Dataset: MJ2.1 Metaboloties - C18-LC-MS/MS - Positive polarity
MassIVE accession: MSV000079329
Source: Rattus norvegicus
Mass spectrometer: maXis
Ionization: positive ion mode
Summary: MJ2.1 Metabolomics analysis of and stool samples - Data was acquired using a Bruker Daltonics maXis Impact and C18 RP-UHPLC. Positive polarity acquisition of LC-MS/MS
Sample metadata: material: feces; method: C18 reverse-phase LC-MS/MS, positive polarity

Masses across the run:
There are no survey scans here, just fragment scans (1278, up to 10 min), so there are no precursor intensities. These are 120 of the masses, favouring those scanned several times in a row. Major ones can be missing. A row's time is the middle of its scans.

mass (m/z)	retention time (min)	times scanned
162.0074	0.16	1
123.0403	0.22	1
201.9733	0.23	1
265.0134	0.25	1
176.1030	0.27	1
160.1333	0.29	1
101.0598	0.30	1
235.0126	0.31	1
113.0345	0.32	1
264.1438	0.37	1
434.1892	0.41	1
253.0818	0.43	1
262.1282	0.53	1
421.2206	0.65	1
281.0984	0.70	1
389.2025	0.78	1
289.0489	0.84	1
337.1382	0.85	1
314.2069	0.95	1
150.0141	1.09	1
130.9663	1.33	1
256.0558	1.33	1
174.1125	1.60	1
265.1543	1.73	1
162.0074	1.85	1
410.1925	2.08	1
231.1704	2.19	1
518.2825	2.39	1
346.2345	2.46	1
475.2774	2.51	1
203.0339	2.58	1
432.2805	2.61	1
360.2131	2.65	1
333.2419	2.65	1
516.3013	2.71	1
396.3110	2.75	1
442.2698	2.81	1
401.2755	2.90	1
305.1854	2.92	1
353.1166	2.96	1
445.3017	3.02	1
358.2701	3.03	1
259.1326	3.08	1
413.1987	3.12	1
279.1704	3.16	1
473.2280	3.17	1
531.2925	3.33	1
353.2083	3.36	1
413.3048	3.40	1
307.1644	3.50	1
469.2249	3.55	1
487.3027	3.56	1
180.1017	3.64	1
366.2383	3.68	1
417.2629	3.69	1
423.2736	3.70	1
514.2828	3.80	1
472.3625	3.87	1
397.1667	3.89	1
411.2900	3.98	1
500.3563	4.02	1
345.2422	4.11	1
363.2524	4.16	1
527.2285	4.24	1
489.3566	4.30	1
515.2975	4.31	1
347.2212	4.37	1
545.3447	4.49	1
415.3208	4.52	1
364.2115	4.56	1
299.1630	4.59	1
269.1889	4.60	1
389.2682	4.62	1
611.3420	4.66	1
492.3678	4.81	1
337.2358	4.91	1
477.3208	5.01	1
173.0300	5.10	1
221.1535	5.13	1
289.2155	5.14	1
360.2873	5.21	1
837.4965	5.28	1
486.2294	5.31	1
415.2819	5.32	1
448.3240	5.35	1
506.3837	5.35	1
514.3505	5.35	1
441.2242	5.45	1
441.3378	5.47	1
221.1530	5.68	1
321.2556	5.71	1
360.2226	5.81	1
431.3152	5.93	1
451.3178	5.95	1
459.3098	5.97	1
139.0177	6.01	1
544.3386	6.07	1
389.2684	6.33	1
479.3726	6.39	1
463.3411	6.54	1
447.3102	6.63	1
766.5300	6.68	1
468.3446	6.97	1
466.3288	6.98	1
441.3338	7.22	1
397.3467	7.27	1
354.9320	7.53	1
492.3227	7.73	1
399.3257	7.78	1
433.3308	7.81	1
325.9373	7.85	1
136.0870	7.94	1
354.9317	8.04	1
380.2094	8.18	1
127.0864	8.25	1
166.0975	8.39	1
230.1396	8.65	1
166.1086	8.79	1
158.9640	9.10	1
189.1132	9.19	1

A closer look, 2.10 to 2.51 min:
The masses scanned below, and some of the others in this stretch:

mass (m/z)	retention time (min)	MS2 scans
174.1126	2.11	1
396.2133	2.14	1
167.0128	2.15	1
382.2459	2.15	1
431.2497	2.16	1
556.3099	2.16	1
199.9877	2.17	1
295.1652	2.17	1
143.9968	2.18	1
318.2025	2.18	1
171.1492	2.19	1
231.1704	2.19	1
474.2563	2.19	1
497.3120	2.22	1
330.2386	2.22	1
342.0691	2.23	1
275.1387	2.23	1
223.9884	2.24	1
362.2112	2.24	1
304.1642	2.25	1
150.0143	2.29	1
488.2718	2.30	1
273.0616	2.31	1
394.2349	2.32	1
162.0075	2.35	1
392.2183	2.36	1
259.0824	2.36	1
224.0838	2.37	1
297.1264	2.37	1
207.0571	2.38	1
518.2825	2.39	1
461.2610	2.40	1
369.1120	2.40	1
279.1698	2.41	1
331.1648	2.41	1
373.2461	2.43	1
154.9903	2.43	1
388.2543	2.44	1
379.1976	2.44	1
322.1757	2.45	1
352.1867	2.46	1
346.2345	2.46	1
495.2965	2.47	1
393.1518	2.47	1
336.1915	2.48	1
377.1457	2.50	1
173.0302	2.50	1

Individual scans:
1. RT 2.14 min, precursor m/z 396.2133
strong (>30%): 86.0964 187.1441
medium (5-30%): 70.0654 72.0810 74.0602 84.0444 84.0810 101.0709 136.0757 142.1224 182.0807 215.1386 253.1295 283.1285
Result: Ion C19H30N3O6+, likely [M+H]+ of C19H29N3O6; structure open. Confidence 0.99.
Chance of each structure for C19H29N3O6 [M+H]+: Thr-Leu-Tyr, CC(C)CC(NC(=O)C(N)C(C)O)C(=O)NC(Cc1ccc(O)cc1)C(=O)O (0.27) | Thr-Ile-Tyr, CCC(C)C(NC(=O)C(N)C(C)O)C(=O)NC(Cc1ccc(O)cc1)C(=O)O (0.11) | something else (0.62)
Peak formulas, by exact mass: 70.0654: C4H8N+ | 72.0810: C4H10N+ | 74.0602: C3H8NO+ | 84.0444: C4H6NO+ | 84.0810: C5H10N+ | 86.0964: C5H12N+ | 101.0709: C4H9N2O+ | 136.0757: C8H10NO+ | 142.1224: C8H16NO+ | 182.0807: C9H12NO3+ | 187.1441: C9H19N2O2+ | 215.1386: C10H19N2O3+ | 283.1285: C13H19N2O5+

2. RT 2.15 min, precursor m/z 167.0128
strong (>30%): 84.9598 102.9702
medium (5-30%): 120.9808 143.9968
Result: Likely inorganic or metal-containing ion. Confidence 0.80.

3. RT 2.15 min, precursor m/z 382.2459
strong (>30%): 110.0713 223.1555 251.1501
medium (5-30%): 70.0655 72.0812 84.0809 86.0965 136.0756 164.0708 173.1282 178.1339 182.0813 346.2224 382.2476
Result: Ion C18H32N5O4+, likely [M+H]+ of C18H31N5O4; structure open. Confidence 0.97. Likely class: Polypeptides.
Chance of each structure for C18H31N5O4 [M+H]+: CC(C)CC(NC(=O)C(CC(C)C)NC(=O)C(N)Cc1cnc[nH]1)C(=O)O (0.16) | CCC(C)C(NC(=O)C(CC(C)C)NC(=O)C(N)Cc1cnc[nH]1)C(=O)O (0.08) | CCC(C)C(NC(=O)C(NC(=O)C(N)Cc1cnc[nH]1)C(C)CC)C(=O)O (0.08) | CCC(C)C(NC(=O)C(N)Cc1cnc[nH]1)C(=O)NC(CC(C)C)C(=O)O (0.06) | something else (0.62)
Peak formulas, by exact mass: 70.0655: C4H8N+ | 72.0812: C4H10N+ | 84.0809: C5H10N+ | 86.0965: C5H12N+ | 110.0713: C5H8N3+ | 136.0756: C8H10NO+ | 164.0708: C9H10NO2+ | 173.1282: C8H17N2O2+ | 178.1339: C10H16N3+ | 182.0813: C9H12NO3+ | 223.1555: C11H19N4O+ | 251.1501: C12H19N4O2+ | 382.2476: C18H32N5O4+ (precursor)

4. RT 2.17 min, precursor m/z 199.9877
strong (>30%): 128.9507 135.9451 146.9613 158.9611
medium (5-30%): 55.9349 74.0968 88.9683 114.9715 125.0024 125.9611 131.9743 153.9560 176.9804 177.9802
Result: Likely inorganic or metal-containing ion. Confidence 0.80.

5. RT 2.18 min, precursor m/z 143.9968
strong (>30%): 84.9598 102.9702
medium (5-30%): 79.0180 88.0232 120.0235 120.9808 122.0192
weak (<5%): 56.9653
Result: Likely inorganic or metal-containing ion. A better scan would help confirm this. Confidence 0.78.

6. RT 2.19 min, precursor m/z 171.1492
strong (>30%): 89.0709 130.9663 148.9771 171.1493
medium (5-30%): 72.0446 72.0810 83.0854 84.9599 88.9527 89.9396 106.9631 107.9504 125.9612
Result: Best ion formula, uncertain: C9H19N2O+. Much of the strong signal is not assigned to this ion.

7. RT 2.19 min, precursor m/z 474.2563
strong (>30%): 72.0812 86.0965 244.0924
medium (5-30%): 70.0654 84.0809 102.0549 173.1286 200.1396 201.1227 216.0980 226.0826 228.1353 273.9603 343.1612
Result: Best ion formula, uncertain: C20H36N5O8+. This spectrum alone may not be enough to confirm it. Confidence 0.54.
Peak formulas, by exact mass: 70.0654: C4H8N+ | 72.0812: C4H10N+ | 84.0809: C5H10N+ | 86.0965: C5H12N+ | 102.0549: C4H8NO2+ | 173.1286: C8H17N2O2+ | 200.1396: C9H18N3O2+ | 201.1227: C9H17N2O3+ | 216.0980: C8H14N3O4+ | 226.0826: C9H12N3O4+ | 244.0924: C9H14N3O5+ | 343.1612: C14H23N4O6+

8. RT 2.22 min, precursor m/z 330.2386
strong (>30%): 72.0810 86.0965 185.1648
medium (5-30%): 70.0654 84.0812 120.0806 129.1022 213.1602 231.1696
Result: Ion C16H32N3O4+, likely [M+H]+ of C16H31N3O4; structure open. Confidence 1.00.
Chance of each structure for C16H31N3O4 [M+H]+: Leu-Val-Val, CC(C)CC(N)C(=O)NC(C(=O)NC(C(=O)O)C(C)C)C(C)C (0.11) | Ile-Val-Val, CCC(C)C(N)C(=O)NC(C(=O)NC(C(=O)O)C(C)C)C(C)C (0.05) | Val-Ile-Val, CCC(C)C(NC(=O)C(N)C(C)C)C(=O)NC(C(=O)O)C(C)C (0.05) | Val-Leu-Val, CC(C)CC(NC(=O)C(N)C(C)C)C(=O)NC(C(=O)O)C(C)C (0.03) | something else (0.76)
Peak formulas, by exact mass: 70.0654: C4H8N+ | 72.0810: C4H10N+ | 84.0812: C5H10N+ | 86.0965: C5H12N+ | 120.0806: C8H10N+ | 129.1022: C6H13N2O+ | 185.1648: C10H21N2O+ | 213.1602: C11H21N2O2+ | 231.1696: C11H23N2O3+ (loss of C5H9NO)

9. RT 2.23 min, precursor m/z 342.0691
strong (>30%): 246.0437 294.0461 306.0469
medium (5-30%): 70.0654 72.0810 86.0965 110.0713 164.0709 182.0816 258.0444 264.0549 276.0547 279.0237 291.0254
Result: Low-mass fragments fit 110.0713 C5H8N3+, 86.0965 C5H12N+, 72.0810 C4H10N+, 70.0654 C4H8N+.

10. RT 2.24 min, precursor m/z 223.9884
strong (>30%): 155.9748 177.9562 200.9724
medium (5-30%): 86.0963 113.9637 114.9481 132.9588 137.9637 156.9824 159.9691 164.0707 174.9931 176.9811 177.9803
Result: Likely inorganic or metal-containing ion. Confidence 0.80.

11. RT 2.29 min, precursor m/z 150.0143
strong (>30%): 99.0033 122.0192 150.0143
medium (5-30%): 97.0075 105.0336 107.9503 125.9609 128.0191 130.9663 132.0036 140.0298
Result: Neutral losses: H2O to 132.0036, CO to 122.0192.

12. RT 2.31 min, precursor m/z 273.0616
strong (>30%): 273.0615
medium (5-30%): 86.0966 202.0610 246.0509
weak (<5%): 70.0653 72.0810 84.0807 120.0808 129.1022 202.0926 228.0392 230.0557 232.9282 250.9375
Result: Likely metal adduct ion. Confidence 0.52.

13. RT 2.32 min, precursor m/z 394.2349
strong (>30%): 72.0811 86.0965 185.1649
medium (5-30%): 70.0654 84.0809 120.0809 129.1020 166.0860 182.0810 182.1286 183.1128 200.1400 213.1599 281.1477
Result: Ion C20H32N3O5+, likely [M+H]+ of C20H31N3O5; structure open. Confidence 0.98. Likely class: Polypeptides.
Chance of each structure for C20H31N3O5 [M+H]+: Ile-Val-Tyr, CCC(C)C(N)C(=O)NC(C(=O)NC(Cc1ccc(O)cc1)C(=O)O)C(C)C (0.06) | Val-Ile-Tyr, CCC(C)C(NC(=O)C(N)C(C)C)C(=O)NC(Cc1ccc(O)cc1)C(=O)O (0.05) | something else (0.89)
Peak formulas, by exact mass: 70.0654: C4H8N+ | 72.0811: C4H10N+ | 84.0809: C5H10N+ | 86.0965: C5H12N+ | 120.0809: C8H10N+ | 129.1020: C6H13N2O+ | 166.0860: C9H12NO2+ | 182.0810: C9H12NO3+ | 182.1286: C9H16N3O+ | 183.1128: C9H15N2O2+ | 185.1649: C10H21N2O+ | 200.1400: C9H18N3O2+ | 213.1599: C11H21N2O2+

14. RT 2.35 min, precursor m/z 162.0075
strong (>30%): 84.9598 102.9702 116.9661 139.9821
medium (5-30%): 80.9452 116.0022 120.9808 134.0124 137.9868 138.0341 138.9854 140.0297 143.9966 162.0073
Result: Likely inorganic or metal-containing ion. Confidence 0.80.

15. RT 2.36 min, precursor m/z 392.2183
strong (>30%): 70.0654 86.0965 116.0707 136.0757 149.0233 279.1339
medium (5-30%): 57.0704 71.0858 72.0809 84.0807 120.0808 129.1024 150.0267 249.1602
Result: [M+H]+ of C20H29N3O5; a weak lead is Tyr-Leu-Pro, CC(C)CC(NC(=O)C(N)Cc1ccc(O)cc1)C(=O)N1CCCC1C(=O)O or something close to it. Confidence 0.52.
Peak formulas, by exact mass: 57.0704: C4H9+ | 70.0654: C4H8N+ | 71.0858: C5H11+ | 72.0809: C4H10N+ | 84.0807: C5H10N+ | 86.0965: C5H12N+ | 116.0707: C5H10NO2+ | 120.0808: C8H10N+ | 129.1024: C6H13N2O+ | 136.0757: C8H10NO+ | 149.0233: C8H5O3+ | 249.1602: C14H21N2O2+ | 279.1339: C14H19N2O4+

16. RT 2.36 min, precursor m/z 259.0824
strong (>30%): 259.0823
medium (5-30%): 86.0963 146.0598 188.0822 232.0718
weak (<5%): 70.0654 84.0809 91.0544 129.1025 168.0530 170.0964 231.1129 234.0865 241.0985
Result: Ion C12H11N4O3+, likely [M+H]+ of C12H10N4O3; structure open. Confidence 0.91. Likely class: Pteridines and derivatives. A better scan would help confirm this.
Chance of each structure for C12H10N4O3 [M+H]+: 8-methoxy-7-methyl-1H-benzo[g]pteridine-2,4-dione, COc1cc2nc3[nH]c(=O)[nH]c(=O)c3nc2cc1C (0.09) | 11-hydroxylumichrome, Cc1cc2nc3[nH]c(=O)[nH]c(=O)c3nc2cc1CO (0.06) | something else (0.85)
Peak formulas, by exact mass: 91.0544: C7H7+ | 146.0598: C9H8NO+ | 168.0530: C7H8N2O3+• | 188.0822: C10H10N3O+ (loss of C2HNO2) | 232.0718: C11H10N3O3+ (loss of HCN) | 259.0823: C12H11N4O3+ (precursor)

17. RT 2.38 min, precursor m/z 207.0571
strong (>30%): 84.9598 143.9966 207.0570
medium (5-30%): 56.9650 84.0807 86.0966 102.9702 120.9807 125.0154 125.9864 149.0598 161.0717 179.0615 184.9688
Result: The ion is C12H12ClO+. This ion alone may not settle the call. Much of the strong signal is not assigned to this ion.

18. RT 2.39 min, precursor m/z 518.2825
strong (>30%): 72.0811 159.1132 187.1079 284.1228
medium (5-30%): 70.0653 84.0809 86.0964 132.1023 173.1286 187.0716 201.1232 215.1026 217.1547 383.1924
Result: Best ion formula, uncertain: C22H40N5O9+. This spectrum alone may not be enough to confirm it. Confidence 0.52.
Peak formulas, by exact mass: 70.0653: C4H8N+ | 72.0811: C4H10N+ | 84.0809: C5H10N+ | 86.0964: C5H12N+ | 132.1023: C6H14NO2+ | 159.1132: C7H15N2O2+ | 173.1286: C8H17N2O2+ | 187.0716: C7H11N2O4+ | 187.1079: C8H15N2O3+ | 201.1232: C9H17N2O3+ | 215.1026: C9H15N2O4+ | 217.1547: C10H21N2O3+ | 383.1924: C17H27N4O6+

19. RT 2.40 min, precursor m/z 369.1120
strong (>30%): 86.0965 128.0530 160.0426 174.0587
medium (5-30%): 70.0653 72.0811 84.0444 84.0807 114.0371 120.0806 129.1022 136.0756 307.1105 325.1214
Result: Tentatively CC1(C)SC(C(NC(=O)C(O)c2ccccc2)C(=O)O)NC1C(=O)O (C16H20N2O6S, [M+H]+). Confidence 0.63.
Chance of each structure for C16H20N2O6S [M+H]+: CC1(C)SC(C(NC(=O)C(O)c2ccccc2)C(=O)O)NC1C(=O)O (0.63) | something else (0.37)
Peak formulas, by exact mass: 70.0653: C4H8N+ | 72.0811: C4H10N+ | 84.0444: C4H6NO+ | 84.0807: C5H10N+ | 86.0965: C5H12N+ | 114.0371: C5H8NS+ | 120.0806: C8H10N+ | 128.0530: C6H10NS+ | 129.1022: C6H13N2O+ | 136.0756: C8H10NO+ | 160.0426: C6H10NO2S+ | 174.0587: C7H12NO2S+ | 307.1105: C15H19N2O3S+ (loss of CH2O3) | 325.1214: C15H21N2O4S+ (loss of CO2)

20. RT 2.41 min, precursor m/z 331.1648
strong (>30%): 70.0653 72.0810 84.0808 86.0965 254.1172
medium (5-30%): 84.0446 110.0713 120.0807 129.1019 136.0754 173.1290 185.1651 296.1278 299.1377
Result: Best ion formula, uncertain: C18H23N2O4+. This ion alone may not settle the call. Confidence 0.50.
Peak formulas, by exact mass: 70.0653: C4H8N+ | 72.0810: C4H10N+ | 84.0446: C4H6NO+ | 84.0808: C5H10N+ | 86.0965: C5H12N+ | 120.0807: C8H10N+ | 129.1019: C6H13N2O+ | 136.0754: C8H10NO+ | 173.1290: C8H17N2O2+ | 254.1172: C16H16NO2+ (loss of C2H7NO2) | 296.1278: C18H18NO3+ (loss of H2O + NH3)

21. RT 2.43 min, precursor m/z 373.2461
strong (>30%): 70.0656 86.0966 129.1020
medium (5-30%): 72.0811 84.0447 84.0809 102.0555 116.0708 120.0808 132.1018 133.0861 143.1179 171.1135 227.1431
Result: Ion C17H33N4O5+, likely [M+H]+ of C17H32N4O5; structure open. A better scan would help confirm this. Confidence 0.77.
Peak formulas, by exact mass: 70.0656: C4H8N+ | 72.0811: C4H10N+ | 84.0447: C4H6NO+ | 84.0809: C5H10N+ | 86.0966: C5H12N+ | 102.0555: C4H8NO2+ | 116.0708: C5H10NO2+ | 120.0808: C8H10N+ | 129.1020: C6H13N2O+ | 132.1018: C6H14NO2+ | 143.1179: C7H15N2O+ | 171.1135: C8H15N2O2+

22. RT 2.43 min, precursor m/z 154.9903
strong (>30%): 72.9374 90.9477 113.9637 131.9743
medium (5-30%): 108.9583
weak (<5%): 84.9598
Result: Likely inorganic or metal-containing ion. Confidence 0.80.

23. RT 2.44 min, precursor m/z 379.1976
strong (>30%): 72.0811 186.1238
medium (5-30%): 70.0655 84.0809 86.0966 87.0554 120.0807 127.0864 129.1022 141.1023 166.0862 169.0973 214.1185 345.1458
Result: [M+H]+ of C18H26N4O5; a weak lead is Asn-Val-Phe, CC(C)C(NC(=O)C(N)CC(N)=O)C(=O)NC(Cc1ccccc1)C(=O)O or something close to it. Confidence 0.68.
Peak formulas, by exact mass: 70.0655: C4H8N+ | 72.0811: C4H10N+ | 84.0809: C5H10N+ | 86.0966: C5H12N+ | 87.0554: C3H7N2O+ | 120.0807: C8H10N+ | 127.0864: C6H11N2O+ | 129.1022: C6H13N2O+ | 141.1023: C7H13N2O+ | 166.0862: C9H12NO2+ | 169.0973: C8H13N2O2+ | 186.1238: C8H16N3O2+ | 214.1185: C9H16N3O3+

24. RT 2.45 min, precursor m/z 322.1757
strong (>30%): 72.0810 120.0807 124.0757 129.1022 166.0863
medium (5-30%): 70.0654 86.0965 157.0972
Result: [M+H]+ of C16H23N3O4; a weak lead is Val-Gly-Phe, CC(C)C(N)C(=O)NCC(=O)NC(Cc1ccccc1)C(=O)O or something close to it. Confidence 0.67. Likely class: Polypeptides.
Peak formulas, by exact mass: 70.0654: C4H8N+ | 72.0810: C4H10N+ | 86.0965: C5H12N+ | 120.0807: C8H10N+ | 124.0757: C7H10NO+ | 129.1022: C6H13N2O+ | 157.0972: C7H13N2O2+ | 166.0863: C9H12NO2+

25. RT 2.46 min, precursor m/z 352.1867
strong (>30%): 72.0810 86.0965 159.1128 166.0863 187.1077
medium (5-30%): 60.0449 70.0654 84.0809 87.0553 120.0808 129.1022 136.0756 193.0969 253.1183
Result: [M+H]+ of C17H25N3O5; a weak lead is Val-Ser-Phe, CC(C)C(N)C(=O)NC(CO)C(=O)NC(Cc1ccccc1)C(=O)O or something close to it. Confidence 0.70.
Peak formulas, by exact mass: 60.0449: C2H6NO+ | 70.0654: C4H8N+ | 72.0810: C4H10N+ | 84.0809: C5H10N+ | 86.0965: C5H12N+ | 87.0553: C3H7N2O+ | 120.0808: C8H10N+ | 129.1022: C6H13N2O+ | 136.0756: C8H10NO+ | 159.1128: C7H15N2O2+ | 166.0863: C9H12NO2+ | 187.1077: C8H15N2O3+ | 193.0969: C10H13N2O2+ | 253.1183: C12H17N2O4+ (loss of C5H9NO)

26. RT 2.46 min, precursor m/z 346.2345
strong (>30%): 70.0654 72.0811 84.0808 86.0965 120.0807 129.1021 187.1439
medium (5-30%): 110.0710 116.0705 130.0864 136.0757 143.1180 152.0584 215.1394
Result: Ion C16H32N3O5+, likely [M+H]+ of C16H31N3O5; structure open. Confidence 0.97.
Chance of each structure for C16H31N3O5 [M+H]+: Thr-Ile-Ile, CCC(C)C(NC(=O)C(NC(=O)C(N)C(C)O)C(C)CC)C(=O)O (0.18) | Thr-Leu-Ile, CCC(C)C(NC(=O)C(CC(C)C)NC(=O)C(N)C(C)O)C(=O)O (0.05) | Thr-Ile-Leu, CCC(C)C(NC(=O)C(N)C(C)O)C(=O)NC(CC(C)C)C(=O)O (0.04) | something else (0.73)
Peak formulas, by exact mass: 70.0654: C4H8N+ | 72.0811: C4H10N+ | 84.0808: C5H10N+ | 86.0965: C5H12N+ | 110.0710: C5H8N3+ | 116.0705: C5H10NO2+ | 120.0807: C8H10N+ | 129.1021: C6H13N2O+ | 130.0864: C6H12NO2+ | 136.0757: C8H10NO+ | 143.1180: C7H15N2O+ | 187.1439: C9H19N2O2+ | 215.1394: C10H19N2O3+

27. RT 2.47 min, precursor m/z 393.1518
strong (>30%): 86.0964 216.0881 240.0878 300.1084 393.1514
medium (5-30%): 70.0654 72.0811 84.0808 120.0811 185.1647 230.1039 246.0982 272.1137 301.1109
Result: Tentatively COC(=O)NC(C(=O)OC)C(O)Cc1c(C)nc2n(C)c3nc[nH]c3c(=O)n12 (C16H20N6O6, [M+H]+). Confidence 0.65. Likely class: Carboxylic acids and derivatives.
Chance of each structure for C16H20N6O6 [M+H]+: COC(=O)NC(C(=O)OC)C(O)Cc1c(C)nc2n(C)c3nc[nH]c3c(=O)n12 (0.65) | something else (0.35)
Peak formulas, by exact mass: 70.0654: C4H8N+ | 72.0811: C4H10N+ | 84.0808: C5H10N+ | 86.0964: C5H12N+ | 120.0811: C8H10N+ | 216.0881: C10H10N5O+ | 230.1039: C11H12N5O+ | 240.0878: C12H10N5O+ | 300.1084: C14H14N5O3+ (loss of C2H7NO3) | 393.1514: C16H21N6O6+ (precursor)

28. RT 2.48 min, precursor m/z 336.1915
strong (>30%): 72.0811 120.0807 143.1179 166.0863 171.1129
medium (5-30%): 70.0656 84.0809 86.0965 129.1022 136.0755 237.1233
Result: [M+H]+ of C17H25N3O4; a weak lead is Ala-Val-Phe, CC(N)C(=O)NC(C(=O)NC(Cc1ccccc1)C(=O)O)C(C)C or something close to it. Confidence 0.53.
Chance of each structure for C17H25N3O4 [M+H]+: Ala-Val-Phe, CC(N)C(=O)NC(C(=O)NC(Cc1ccccc1)C(=O)O)C(C)C (0.25) | Val-Ala-Phe, CC(NC(=O)C(N)C(C)C)C(=O)NC(Cc1ccccc1)C(=O)O (0.07) | something else (0.68)
Peak formulas, by exact mass: 70.0656: C4H8N+ | 72.0811: C4H10N+ | 84.0809: C5H10N+ | 86.0965: C5H12N+ | 120.0807: C8H10N+ | 129.1022: C6H13N2O+ | 136.0755: C8H10NO+ | 143.1179: C7H15N2O+ | 166.0863: C9H12NO2+ | 171.1129: C8H15N2O2+ | 237.1233: C12H17N2O3+ (loss of C5H9NO)

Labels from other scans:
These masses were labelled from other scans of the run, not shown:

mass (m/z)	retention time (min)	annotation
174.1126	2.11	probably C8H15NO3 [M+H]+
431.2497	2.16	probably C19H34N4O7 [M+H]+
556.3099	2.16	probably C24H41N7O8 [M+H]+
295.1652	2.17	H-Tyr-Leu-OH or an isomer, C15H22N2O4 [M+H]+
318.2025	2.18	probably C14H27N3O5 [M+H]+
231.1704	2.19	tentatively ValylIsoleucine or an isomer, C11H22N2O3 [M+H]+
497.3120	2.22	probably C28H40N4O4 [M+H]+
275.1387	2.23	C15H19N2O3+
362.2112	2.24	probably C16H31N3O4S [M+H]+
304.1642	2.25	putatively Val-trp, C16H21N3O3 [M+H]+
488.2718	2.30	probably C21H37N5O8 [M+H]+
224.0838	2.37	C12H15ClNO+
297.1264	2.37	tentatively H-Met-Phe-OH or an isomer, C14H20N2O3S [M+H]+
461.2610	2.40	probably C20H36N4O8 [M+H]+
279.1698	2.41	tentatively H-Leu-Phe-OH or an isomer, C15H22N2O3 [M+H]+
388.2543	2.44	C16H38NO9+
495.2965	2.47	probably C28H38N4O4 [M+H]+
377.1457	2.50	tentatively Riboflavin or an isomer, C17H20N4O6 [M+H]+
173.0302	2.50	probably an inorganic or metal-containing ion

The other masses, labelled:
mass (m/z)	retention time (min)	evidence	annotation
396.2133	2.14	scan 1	probably C19H29N3O6 [M+H]+
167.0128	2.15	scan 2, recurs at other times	probably an inorganic or metal-containing ion (perhaps background, or a peak's tail)
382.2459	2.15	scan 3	probably C18H31N5O4 [M+H]+
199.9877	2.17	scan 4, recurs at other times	probably an inorganic or metal-containing ion (perhaps background, or a peak's tail)
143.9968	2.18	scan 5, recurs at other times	probably an inorganic or metal-containing ion (perhaps background, or a peak's tail)
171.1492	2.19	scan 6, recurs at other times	tentatively C9H19N2O+ (the spectrum may be mixed) (perhaps background, or a peak's tail)
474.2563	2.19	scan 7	tentatively C20H36N5O8+
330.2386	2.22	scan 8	probably C16H31N3O4 [M+H]+
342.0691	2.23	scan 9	unknown
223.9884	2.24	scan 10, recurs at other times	probably an inorganic or metal-containing ion (perhaps background, or a peak's tail)
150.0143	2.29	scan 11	unknown
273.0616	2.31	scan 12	probably a metal adduct ion
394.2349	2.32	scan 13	probably C20H31N3O5 [M+H]+
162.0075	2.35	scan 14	probably an inorganic or metal-containing ion
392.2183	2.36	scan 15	tentatively Tyr-Leu-Pro or an isomer, C20H29N3O5 [M+H]+
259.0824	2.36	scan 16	probably C12H10N4O3 [M+H]+
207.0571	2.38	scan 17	probably C12H12ClO+ (the spectrum may be mixed)
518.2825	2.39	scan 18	tentatively C22H40N5O9+
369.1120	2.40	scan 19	tentatively CC1(C)SC(C(NC(=O)C(O)c2ccccc2)C(=O)O)NC1C(=O)O, C16H20N2O6S [M+H]+
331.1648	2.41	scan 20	tentatively C18H23N2O4+
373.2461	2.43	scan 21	probably C17H32N4O5 [M+H]+
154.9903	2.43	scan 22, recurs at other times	probably an inorganic or metal-containing ion (perhaps background, or a peak's tail)
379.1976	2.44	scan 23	tentatively Asn-Val-Phe or an isomer, C18H26N4O5 [M+H]+
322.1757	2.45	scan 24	tentatively Val-Gly-Phe or an isomer, C16H23N3O4 [M+H]+
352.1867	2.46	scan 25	tentatively Val-Ser-Phe or an isomer, C17H25N3O5 [M+H]+
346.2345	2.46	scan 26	probably C16H31N3O5 [M+H]+
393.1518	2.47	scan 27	tentatively COC(=O)NC(C(=O)OC)C(O)Cc1c(C)nc2n(C)c3nc[nH]c3c(=O)n12, C16H20N6O6 [M+H]+
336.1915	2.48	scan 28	tentatively Ala-Val-Phe or an isomer, C17H25N3O4 [M+H]+